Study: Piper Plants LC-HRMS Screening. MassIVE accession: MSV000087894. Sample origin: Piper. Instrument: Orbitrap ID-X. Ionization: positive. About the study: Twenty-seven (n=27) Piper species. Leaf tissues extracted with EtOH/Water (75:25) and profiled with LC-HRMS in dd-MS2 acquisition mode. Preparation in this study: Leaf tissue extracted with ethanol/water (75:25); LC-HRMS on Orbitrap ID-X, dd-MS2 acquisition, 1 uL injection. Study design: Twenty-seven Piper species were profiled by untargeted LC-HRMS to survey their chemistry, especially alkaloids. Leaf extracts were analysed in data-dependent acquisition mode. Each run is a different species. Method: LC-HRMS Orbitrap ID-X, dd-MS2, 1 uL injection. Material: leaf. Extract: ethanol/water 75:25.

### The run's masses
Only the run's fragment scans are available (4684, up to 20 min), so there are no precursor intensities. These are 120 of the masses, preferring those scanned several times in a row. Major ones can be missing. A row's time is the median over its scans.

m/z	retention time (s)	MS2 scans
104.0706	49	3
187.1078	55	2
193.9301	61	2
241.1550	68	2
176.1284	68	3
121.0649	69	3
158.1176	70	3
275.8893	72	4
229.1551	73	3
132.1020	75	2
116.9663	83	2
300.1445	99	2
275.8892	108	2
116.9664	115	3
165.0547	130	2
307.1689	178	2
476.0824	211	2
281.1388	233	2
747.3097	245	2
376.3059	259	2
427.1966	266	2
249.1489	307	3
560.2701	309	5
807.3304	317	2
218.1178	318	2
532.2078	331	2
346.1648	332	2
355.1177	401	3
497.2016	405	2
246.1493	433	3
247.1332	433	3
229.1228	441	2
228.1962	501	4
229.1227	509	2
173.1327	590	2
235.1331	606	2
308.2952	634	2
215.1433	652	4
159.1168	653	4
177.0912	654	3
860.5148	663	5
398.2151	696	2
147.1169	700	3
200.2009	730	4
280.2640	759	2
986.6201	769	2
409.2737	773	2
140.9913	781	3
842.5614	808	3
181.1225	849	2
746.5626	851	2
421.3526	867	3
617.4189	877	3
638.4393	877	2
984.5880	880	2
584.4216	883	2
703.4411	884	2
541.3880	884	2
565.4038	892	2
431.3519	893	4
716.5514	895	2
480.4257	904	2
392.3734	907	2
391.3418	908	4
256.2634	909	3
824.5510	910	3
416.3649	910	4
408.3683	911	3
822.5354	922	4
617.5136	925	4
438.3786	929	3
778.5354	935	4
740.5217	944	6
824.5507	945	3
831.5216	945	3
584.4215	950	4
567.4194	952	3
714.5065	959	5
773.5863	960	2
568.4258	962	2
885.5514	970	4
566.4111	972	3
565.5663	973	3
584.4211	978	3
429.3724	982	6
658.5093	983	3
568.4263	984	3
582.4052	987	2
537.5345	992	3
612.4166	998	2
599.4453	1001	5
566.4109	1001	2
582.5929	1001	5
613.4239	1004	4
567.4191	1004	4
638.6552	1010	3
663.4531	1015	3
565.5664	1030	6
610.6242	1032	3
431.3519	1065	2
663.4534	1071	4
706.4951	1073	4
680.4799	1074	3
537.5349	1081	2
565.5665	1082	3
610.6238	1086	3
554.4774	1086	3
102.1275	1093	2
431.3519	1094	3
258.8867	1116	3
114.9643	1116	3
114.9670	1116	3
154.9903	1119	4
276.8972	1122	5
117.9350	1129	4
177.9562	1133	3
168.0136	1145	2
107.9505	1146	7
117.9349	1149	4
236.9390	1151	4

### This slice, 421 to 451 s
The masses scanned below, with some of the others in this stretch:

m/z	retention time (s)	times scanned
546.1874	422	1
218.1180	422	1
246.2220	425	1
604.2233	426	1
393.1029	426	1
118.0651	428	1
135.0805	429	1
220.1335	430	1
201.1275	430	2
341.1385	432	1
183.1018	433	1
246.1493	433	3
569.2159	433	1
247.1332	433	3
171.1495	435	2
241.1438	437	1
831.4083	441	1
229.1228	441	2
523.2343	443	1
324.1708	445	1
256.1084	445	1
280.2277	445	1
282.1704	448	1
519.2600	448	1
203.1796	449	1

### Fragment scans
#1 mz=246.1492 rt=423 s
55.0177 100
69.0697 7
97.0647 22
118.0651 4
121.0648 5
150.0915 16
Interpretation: The ion is C15H20NO2+. (p = 1.00). Likely class: Phenol ethers.
Peak assignments:
- m/z 55.0177 C3H3O+
- m/z 69.0697 C5H9+
- m/z 97.0647 C6H9O+
- m/z 118.0651 C8H8N+
- m/z 121.0648 C8H9O+
- m/z 150.0915 C9H12NO+

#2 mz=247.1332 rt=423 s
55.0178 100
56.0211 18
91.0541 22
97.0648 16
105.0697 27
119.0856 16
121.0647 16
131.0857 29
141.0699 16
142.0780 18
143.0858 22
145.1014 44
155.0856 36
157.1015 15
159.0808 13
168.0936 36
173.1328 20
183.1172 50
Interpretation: The ion is C15H19O3+. (p = 1.00).
Peak assignments:
- m/z 55.0178 C3H3O+
- m/z 91.0541 C7H7+
- m/z 97.0648 C6H9O+
- m/z 105.0697 C8H9+
- m/z 119.0856 C9H11+
- m/z 121.0647 C8H9O+
- m/z 131.0857 C10H11+
- m/z 141.0699 C11H9+
- m/z 142.0780 C11H10+•
- m/z 143.0858 C11H11+
- m/z 145.1014 C11H13+
- m/z 155.0856 C12H11+
- m/z 157.1015 C12H13+
- m/z 159.0808 C11H11O+
- m/z 168.0936 C13H12+•
- m/z 173.1328 C13H17+
- m/z 183.1172 C14H15+

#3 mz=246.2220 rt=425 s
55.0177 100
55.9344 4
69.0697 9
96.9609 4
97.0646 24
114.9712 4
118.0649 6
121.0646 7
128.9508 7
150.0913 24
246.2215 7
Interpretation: By mass alone: 118.0649 C8H8N+, 69.0697 C5H9+. No confident formula. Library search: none.

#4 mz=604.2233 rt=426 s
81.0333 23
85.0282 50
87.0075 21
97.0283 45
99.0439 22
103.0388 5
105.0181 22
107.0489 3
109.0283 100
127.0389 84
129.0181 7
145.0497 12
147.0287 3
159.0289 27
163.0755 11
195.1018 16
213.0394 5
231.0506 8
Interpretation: Likely formula C26H34O15 ([M+NH4]+, ion C26H38NO15+). (p = 0.98).
Peak assignments:
- m/z 81.0333 C5H5O+
- m/z 85.0282 C4H5O2+
- m/z 87.0075 C3H3O3+
- m/z 97.0283 C5H5O2+
- m/z 99.0439 C5H7O2+
- m/z 103.0388 C4H7O3+
- m/z 105.0181 C3H5O4+
- m/z 109.0283 C6H5O2+
- m/z 127.0389 C6H7O3+
- m/z 129.0181 C5H5O4+
- m/z 145.0497 C6H9O4+
- m/z 159.0289 C6H7O5+
- m/z 163.0755 C10H11O2+
- m/z 195.1018 C11H15O3+
- m/z 213.0394 C9H9O6+

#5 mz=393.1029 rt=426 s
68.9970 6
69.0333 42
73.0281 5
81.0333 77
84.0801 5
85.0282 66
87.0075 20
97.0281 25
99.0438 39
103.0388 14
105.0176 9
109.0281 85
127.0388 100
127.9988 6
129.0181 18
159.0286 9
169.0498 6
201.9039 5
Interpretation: The ion is C15H21O12+. (p = 0.98).
Peak assignments:
- m/z 68.9970 C3HO2+
- m/z 69.0333 C4H5O+
- m/z 73.0281 C3H5O2+
- m/z 81.0333 C5H5O+
- m/z 85.0282 C4H5O2+
- m/z 87.0075 C3H3O3+
- m/z 97.0281 C5H5O2+
- m/z 99.0438 C5H7O2+
- m/z 103.0388 C4H7O3+
- m/z 105.0176 C3H5O4+
- m/z 109.0281 C6H5O2+
- m/z 127.0388 C6H7O3+
- m/z 129.0181 C5H5O4+
- m/z 159.0286 C6H7O5+
- m/z 169.0498 C8H9O4+

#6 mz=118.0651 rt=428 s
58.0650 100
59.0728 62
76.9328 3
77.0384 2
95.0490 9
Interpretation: The ion is C8H8N+. May be an in-source fragment.

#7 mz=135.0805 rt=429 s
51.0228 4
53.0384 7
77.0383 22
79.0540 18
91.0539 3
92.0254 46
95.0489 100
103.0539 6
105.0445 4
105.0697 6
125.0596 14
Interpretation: The ion is C9H11O+. (p = 1.00).
Peak assignments:
- m/z 53.0384 C4H5+
- m/z 77.0383 C6H5+
- m/z 79.0540 C6H7+
- m/z 92.0254 C6H4O+•
- m/z 95.0489 C6H7O+
- m/z 103.0539 C8H7+
- m/z 105.0697 C8H9+

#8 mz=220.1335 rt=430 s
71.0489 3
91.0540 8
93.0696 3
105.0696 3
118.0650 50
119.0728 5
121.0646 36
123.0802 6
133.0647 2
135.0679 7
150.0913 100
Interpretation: The ion is C13H18NO2+. (p = 0.98). Likely class: Phenol ethers.
Peak assignments:
- m/z 91.0540 C7H7+
- m/z 118.0650 C8H8N+
- m/z 121.0646 C8H9O+
- m/z 123.0802 C8H11O+
- m/z 150.0913 C9H12NO+

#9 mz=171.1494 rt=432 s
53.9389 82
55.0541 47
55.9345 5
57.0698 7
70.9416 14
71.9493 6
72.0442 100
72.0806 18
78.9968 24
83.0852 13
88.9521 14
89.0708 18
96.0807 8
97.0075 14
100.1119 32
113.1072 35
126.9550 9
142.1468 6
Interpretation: Likely formula C9H18N2O ([M+H]+, ion C9H19N2O+). (p = 0.92).
Peak assignments:
- m/z 55.0541 C4H7+
- m/z 57.0698 C4H9+
- m/z 72.0442 C3H6NO+
- m/z 72.0806 C4H10N+
- m/z 83.0852 C6H11+
- m/z 89.0708 C3H9N2O+
- m/z 96.0807 C6H10N+
- m/z 100.1119 C6H14N+
- m/z 113.1072 C6H13N2+
Ranked candidates for C9H18N2O [M+H]+:
- 3-Cyclohexyl-1,1-dimethylurea, CN(C)C(=O)NC1CCCCC1, p=0.11
- not listed, p=0.89

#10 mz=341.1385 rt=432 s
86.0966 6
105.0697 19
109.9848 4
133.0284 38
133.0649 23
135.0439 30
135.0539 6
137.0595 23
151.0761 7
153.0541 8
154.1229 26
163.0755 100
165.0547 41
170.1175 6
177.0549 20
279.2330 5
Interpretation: The ion is C20H21O5+. (p = 1.00).
Peak assignments:
- m/z 105.0697 C8H9+
- m/z 133.0284 C8H5O2+
- m/z 133.0649 C9H9O+
- m/z 135.0439 C8H7O2+
- m/z 137.0595 C8H9O2+
- m/z 151.0761 C9H11O2+
- m/z 153.0541 C8H9O3+
- m/z 163.0755 C10H11O2+
- m/z 165.0547 C9H9O3+
- m/z 177.0549 C10H9O3+
Ranked candidates for C20H20O5 [M+H]+:
- Futoenone, COC1=CC23CC(CC(c4ccc5c(c4)OCO5)C2C)OC3=CC1=O, p=0.06
- Burchellin, C=CCC12C=C(OC)C(=O)C=C1OC(c1ccc3c(c1)OCO3)C2C, p=0.04
- C=CCC12C(=O)C=C(OC)C(=O)C1C(c1ccc3c(c1)OCO3)C2C, p=0.03
- not listed, p=0.87

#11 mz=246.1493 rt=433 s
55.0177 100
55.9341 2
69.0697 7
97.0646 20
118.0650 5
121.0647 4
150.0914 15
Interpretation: The ion is C15H20NO2+. (p = 1.00).
Peak assignments:
- m/z 55.0177 C3H3O+
- m/z 69.0697 C5H9+
- m/z 97.0646 C6H9O+
- m/z 118.0650 C8H8N+
- m/z 150.0914 C9H12NO+

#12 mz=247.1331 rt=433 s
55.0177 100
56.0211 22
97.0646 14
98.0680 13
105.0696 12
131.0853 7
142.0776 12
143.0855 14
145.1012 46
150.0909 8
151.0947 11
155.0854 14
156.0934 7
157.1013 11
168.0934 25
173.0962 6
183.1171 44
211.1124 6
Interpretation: The ion is C15H19O3+. Another ion of the same compound would help confirm this. (p = 0.97).
Peak assignments:
- m/z 55.0177 C3H3O+
- m/z 97.0646 C6H9O+
- m/z 105.0696 C8H9+
- m/z 131.0853 C10H11+
- m/z 142.0776 C11H10+•
- m/z 143.0855 C11H11+
- m/z 145.1012 C11H13+
- m/z 155.0854 C12H11+
- m/z 157.1013 C12H13+
- m/z 168.0934 C13H12+•
- m/z 173.0962 C12H13O+
- m/z 183.1171 C14H15+
- m/z 211.1124 C15H15O+

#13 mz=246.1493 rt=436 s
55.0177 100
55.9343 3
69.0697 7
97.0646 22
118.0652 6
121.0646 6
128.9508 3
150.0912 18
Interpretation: The ion is C15H20NO2+. (p = 1.00). Likely class: Phenol ethers.
Peak assignments:
- m/z 55.0177 C3H3O+
- m/z 69.0697 C5H9+
- m/z 97.0646 C6H9O+
- m/z 118.0652 C8H8N+
- m/z 121.0646 C8H9O+
- m/z 150.0912 C9H12NO+

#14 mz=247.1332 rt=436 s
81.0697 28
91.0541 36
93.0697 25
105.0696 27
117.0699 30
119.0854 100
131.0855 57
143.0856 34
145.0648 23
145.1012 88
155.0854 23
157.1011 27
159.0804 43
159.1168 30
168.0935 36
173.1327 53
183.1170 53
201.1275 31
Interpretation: The ion is C15H19O3+. (p = 1.00).
Peak assignments:
- m/z 81.0697 C6H9+
- m/z 91.0541 C7H7+
- m/z 93.0697 C7H9+
- m/z 105.0696 C8H9+
- m/z 117.0699 C9H9+
- m/z 119.0854 C9H11+
- m/z 131.0855 C10H11+
- m/z 143.0856 C11H11+
- m/z 145.0648 C10H9O+
- m/z 145.1012 C11H13+
- m/z 155.0854 C12H11+
- m/z 157.1011 C12H13+
- m/z 159.0804 C11H11O+
- m/z 159.1168 C12H15+
- m/z 168.0935 C13H12+•
- m/z 173.1327 C13H17+
- m/z 183.1170 C14H15+
- m/z 201.1275 C14H17O+

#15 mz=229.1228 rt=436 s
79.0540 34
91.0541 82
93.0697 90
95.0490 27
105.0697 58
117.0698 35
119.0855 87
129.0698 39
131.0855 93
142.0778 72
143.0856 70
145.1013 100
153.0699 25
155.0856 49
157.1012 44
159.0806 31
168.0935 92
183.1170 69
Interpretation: The ion is C15H17O2+. (p = 1.00).
Peak assignments:
- m/z 79.0540 C6H7+
- m/z 91.0541 C7H7+
- m/z 93.0697 C7H9+
- m/z 95.0490 C6H7O+
- m/z 105.0697 C8H9+
- m/z 117.0698 C9H9+
- m/z 119.0855 C9H11+
- m/z 129.0698 C10H9+
- m/z 131.0855 C10H11+
- m/z 142.0778 C11H10+•
- m/z 143.0856 C11H11+
- m/z 145.1013 C11H13+
- m/z 153.0699 C12H9+
- m/z 155.0856 C12H11+
- m/z 157.1012 C12H13+
- m/z 159.0806 C11H11O+
- m/z 168.0935 C13H12+•
- m/z 183.1170 C14H15+

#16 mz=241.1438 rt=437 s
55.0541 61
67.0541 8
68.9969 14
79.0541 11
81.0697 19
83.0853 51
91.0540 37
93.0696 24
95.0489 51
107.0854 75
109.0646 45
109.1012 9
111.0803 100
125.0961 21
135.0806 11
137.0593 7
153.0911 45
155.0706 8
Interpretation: Likely formula C13H20O4 ([M+H]+, ion C13H21O4+). (p = 0.92).
Peak assignments:
- m/z 55.0541 C4H7+
- m/z 67.0541 C5H7+
- m/z 68.9969 C3HO2+
- m/z 79.0541 C6H7+
- m/z 81.0697 C6H9+
- m/z 83.0853 C6H11+
- m/z 91.0540 C7H7+
- m/z 93.0696 C7H9+
- m/z 95.0489 C6H7O+
- m/z 107.0854 C8H11+
- m/z 109.0646 C7H9O+
- m/z 109.1012 C8H13+
- m/z 111.0803 C7H11O+
- m/z 125.0961 C8H13O+
- m/z 135.0806 C9H11O+
- m/z 137.0593 C8H9O2+
- m/z 153.0911 C9H13O2+
- m/z 155.0706 C8H11O3+

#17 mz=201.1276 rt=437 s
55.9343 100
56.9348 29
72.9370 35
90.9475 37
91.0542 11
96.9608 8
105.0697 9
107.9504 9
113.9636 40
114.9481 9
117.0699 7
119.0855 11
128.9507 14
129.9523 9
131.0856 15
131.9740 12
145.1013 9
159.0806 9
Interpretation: Likely inorganic or metal-containing ion. (p = 0.80)

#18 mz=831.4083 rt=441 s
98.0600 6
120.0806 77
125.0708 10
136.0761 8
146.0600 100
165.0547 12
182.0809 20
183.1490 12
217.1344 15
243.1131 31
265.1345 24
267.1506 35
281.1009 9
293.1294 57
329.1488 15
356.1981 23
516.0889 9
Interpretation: Best ion formula, uncertain: C47H55N6O8+. (p = 0.80).
Peak assignments:
- m/z 98.0600 C5H8NO+
- m/z 120.0806 C8H10N+
- m/z 125.0708 C6H9N2O+
- m/z 136.0761 C8H10NO+
- m/z 146.0600 C9H8NO+
- m/z 165.0547 C9H9O3+
- m/z 182.0809 C9H12NO3+
- m/z 183.1490 C10H19N2O+
- m/z 243.1131 C14H15N2O2+
- m/z 281.1009 C14H17O6+
- m/z 329.1488 C18H21N2O4+

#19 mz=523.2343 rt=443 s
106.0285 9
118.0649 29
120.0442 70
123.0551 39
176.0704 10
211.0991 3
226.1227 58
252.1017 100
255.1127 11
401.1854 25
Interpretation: Best ion formula, uncertain: C31H31N4O4+. (p = 0.61).
Peak assignments:
- m/z 106.0285 C6H4NO+
- m/z 118.0649 C8H8N+
- m/z 120.0442 C7H6NO+
- m/z 123.0551 C6H7N2O+
- m/z 176.0704 C10H10NO2+
- m/z 226.1227 C15H16NO+
- m/z 252.1017 C16H14NO2+
- m/z 255.1127 C15H15N2O2+
- m/z 401.1854 C25H25N2O3+

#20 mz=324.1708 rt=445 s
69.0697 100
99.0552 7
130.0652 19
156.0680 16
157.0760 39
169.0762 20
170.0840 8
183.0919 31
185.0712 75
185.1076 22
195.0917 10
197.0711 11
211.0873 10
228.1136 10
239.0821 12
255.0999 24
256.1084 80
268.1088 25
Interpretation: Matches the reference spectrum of neoechinulin A. Formula C19H21N3O2, ion [M+H]+, structure C=CC(C)(C)c1[nH]c2ccccc2c1C=C1NC(=O)C(C)NC1=O. Could also be C=CC(C)(C)c1[nH]c2ccccc2c1Cc1[nH]c(=O)c(C)nc1O.
Peak assignments:
- m/z 69.0697 C5H9+
- m/z 99.0552 C4H7N2O+
- m/z 130.0652 C9H8N+
- m/z 156.0680 C10H8N2+•
- m/z 157.0760 C10H9N2+
- m/z 169.0762 C11H9N2+
- m/z 183.0919 C12H11N2+
- m/z 185.0712 C11H9N2O+
- m/z 185.1076 C12H13N2+
- m/z 195.0917 C13H11N2+
- m/z 197.0711 C12H9N2O+
- m/z 228.1136 C13H14N3O+
- m/z 239.0821 C14H11N2O2+
- m/z 255.0999 C14H13N3O2+•
- m/z 256.1084 C14H14N3O2+

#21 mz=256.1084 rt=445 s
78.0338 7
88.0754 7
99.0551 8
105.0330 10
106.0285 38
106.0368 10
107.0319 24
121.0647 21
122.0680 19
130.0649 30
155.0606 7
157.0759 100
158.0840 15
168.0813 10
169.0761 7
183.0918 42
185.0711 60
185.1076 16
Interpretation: Likely formula C14H13N3O2 ([M+H]+, ion C14H14N3O2+). (p = 0.92).
Peak assignments:
- m/z 78.0338 C5H4N+
- m/z 99.0551 C4H7N2O+
- m/z 105.0330 C7H5O+
- m/z 106.0285 C6H4NO+
- m/z 121.0647 C8H9O+
- m/z 130.0649 C9H8N+
- m/z 155.0606 C10H7N2+
- m/z 157.0759 C10H9N2+
- m/z 158.0840 C10H10N2+•
- m/z 168.0813 C12H10N+
- m/z 169.0761 C11H9N2+
- m/z 183.0918 C12H11N2+
- m/z 185.0711 C11H9N2O+
- m/z 185.1076 C12H13N2+
Ranked candidates for C14H13N3O2 [M+H]+:
- 3-(1H-indol-3-ylmethylidene)-6-methylpiperazine-2,5-dione, CC1NC(=O)C(=Cc2c[nH]c3ccccc23)NC1=O, p=0.17
- not listed, p=0.83

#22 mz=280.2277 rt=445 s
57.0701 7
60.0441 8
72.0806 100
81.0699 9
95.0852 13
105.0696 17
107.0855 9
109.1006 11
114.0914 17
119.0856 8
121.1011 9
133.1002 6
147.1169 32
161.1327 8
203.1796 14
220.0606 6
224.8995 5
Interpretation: The ion is C17H30NO2+. (p = 0.97).
Peak assignments:
- m/z 57.0701 C4H9+
- m/z 60.0441 C2H6NO+
- m/z 72.0806 C4H10N+
- m/z 81.0699 C6H9+
- m/z 95.0852 C7H11+
- m/z 105.0696 C8H9+
- m/z 107.0855 C8H11+
- m/z 109.1006 C8H13+
- m/z 114.0914 C6H12NO+
- m/z 119.0856 C9H11+
- m/z 121.1011 C9H13+
- m/z 133.1002 C10H13+
- m/z 147.1169 C11H15+
- m/z 161.1327 C12H17+
- m/z 203.1796 C15H23+

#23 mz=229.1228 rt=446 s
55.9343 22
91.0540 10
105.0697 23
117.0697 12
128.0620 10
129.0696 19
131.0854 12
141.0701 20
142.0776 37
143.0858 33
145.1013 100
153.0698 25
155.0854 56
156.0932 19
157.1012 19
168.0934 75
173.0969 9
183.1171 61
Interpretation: The ion is C15H17O2+. (p = 1.00).
Peak assignments:
- m/z 91.0540 C7H7+
- m/z 105.0697 C8H9+
- m/z 117.0697 C9H9+
- m/z 128.0620 C10H8+•
- m/z 129.0696 C10H9+
- m/z 131.0854 C10H11+
- m/z 141.0701 C11H9+
- m/z 142.0776 C11H10+•
- m/z 143.0858 C11H11+
- m/z 145.1013 C11H13+
- m/z 153.0698 C12H9+
- m/z 155.0854 C12H11+
- m/z 156.0932 C12H12+•
- m/z 157.1012 C12H13+
- m/z 168.0934 C13H12+•
- m/z 183.1171 C14H15+

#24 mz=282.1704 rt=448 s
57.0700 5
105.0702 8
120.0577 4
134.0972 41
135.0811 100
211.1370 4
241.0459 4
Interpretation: Best ion formula, uncertain: C15H24NO4+. (p = 0.51).
Peak assignments:
- m/z 57.0700 C4H9+
- m/z 105.0702 C8H9+
- m/z 134.0972 C9H12N+
- m/z 135.0811 C9H11O+

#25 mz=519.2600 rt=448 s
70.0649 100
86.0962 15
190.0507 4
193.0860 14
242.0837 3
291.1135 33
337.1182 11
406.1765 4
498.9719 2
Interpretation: By mass alone: 86.0962 C5H12N+, 70.0649 C4H8N+. Commonly read as 70.0649 (proline immonium), though other structures fit. Tentative formulas, best first: C29H35N4O5+, score 0.15. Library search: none.

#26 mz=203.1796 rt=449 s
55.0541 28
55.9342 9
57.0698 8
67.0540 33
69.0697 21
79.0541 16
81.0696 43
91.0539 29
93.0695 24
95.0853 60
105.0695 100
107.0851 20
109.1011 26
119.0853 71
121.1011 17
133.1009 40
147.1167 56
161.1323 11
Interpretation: The ion is C15H23+. (p = 1.00).
Peak assignments:
- m/z 55.0541 C4H7+
- m/z 57.0698 C4H9+
- m/z 67.0540 C5H7+
- m/z 69.0697 C5H9+
- m/z 79.0541 C6H7+
- m/z 81.0696 C6H9+
- m/z 91.0539 C7H7+
- m/z 93.0695 C7H9+
- m/z 95.0853 C7H11+
- m/z 105.0695 C8H9+
- m/z 107.0851 C8H11+
- m/z 109.1011 C8H13+
- m/z 119.0853 C9H11+
- m/z 121.1011 C9H13+
- m/z 133.1009 C10H13+
- m/z 147.1167 C11H15+
- m/z 161.1323 C12H17+

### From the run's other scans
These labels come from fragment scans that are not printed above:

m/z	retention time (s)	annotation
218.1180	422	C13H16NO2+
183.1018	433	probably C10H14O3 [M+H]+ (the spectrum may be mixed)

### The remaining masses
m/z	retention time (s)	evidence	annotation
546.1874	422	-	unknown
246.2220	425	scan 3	unknown
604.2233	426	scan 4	probably C26H34O15 [M+NH4]+
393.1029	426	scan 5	C15H21O12+
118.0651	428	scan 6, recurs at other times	probably C8H8N+ (perhaps background, or a peak's tail)
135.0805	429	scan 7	C9H11O+
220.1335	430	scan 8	C13H18NO2+
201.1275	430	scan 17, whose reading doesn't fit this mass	unknown
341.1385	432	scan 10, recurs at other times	C20H21O5+ (perhaps background, or a peak's tail)
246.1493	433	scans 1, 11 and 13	C15H20NO2+
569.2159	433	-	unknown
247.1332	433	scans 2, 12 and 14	C15H19O3+
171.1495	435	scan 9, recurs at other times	probably C9H18N2O [M+H]+ (perhaps background, or a peak's tail)
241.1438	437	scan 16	probably C13H20O4 [M+H]+
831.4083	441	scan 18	tentatively C47H55N6O8+
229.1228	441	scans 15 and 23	C15H17O2+
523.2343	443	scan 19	tentatively C31H31N4O4+
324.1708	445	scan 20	putatively neoechinulin A or an isomer, C19H21N3O2 [M+H]+
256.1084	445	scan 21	probably C14H13N3O2 [M+H]+
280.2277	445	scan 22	C17H30NO2+
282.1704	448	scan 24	tentatively C15H24NO4+
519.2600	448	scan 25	unknown
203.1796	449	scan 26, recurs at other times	C15H23+ (perhaps background, or a peak's tail)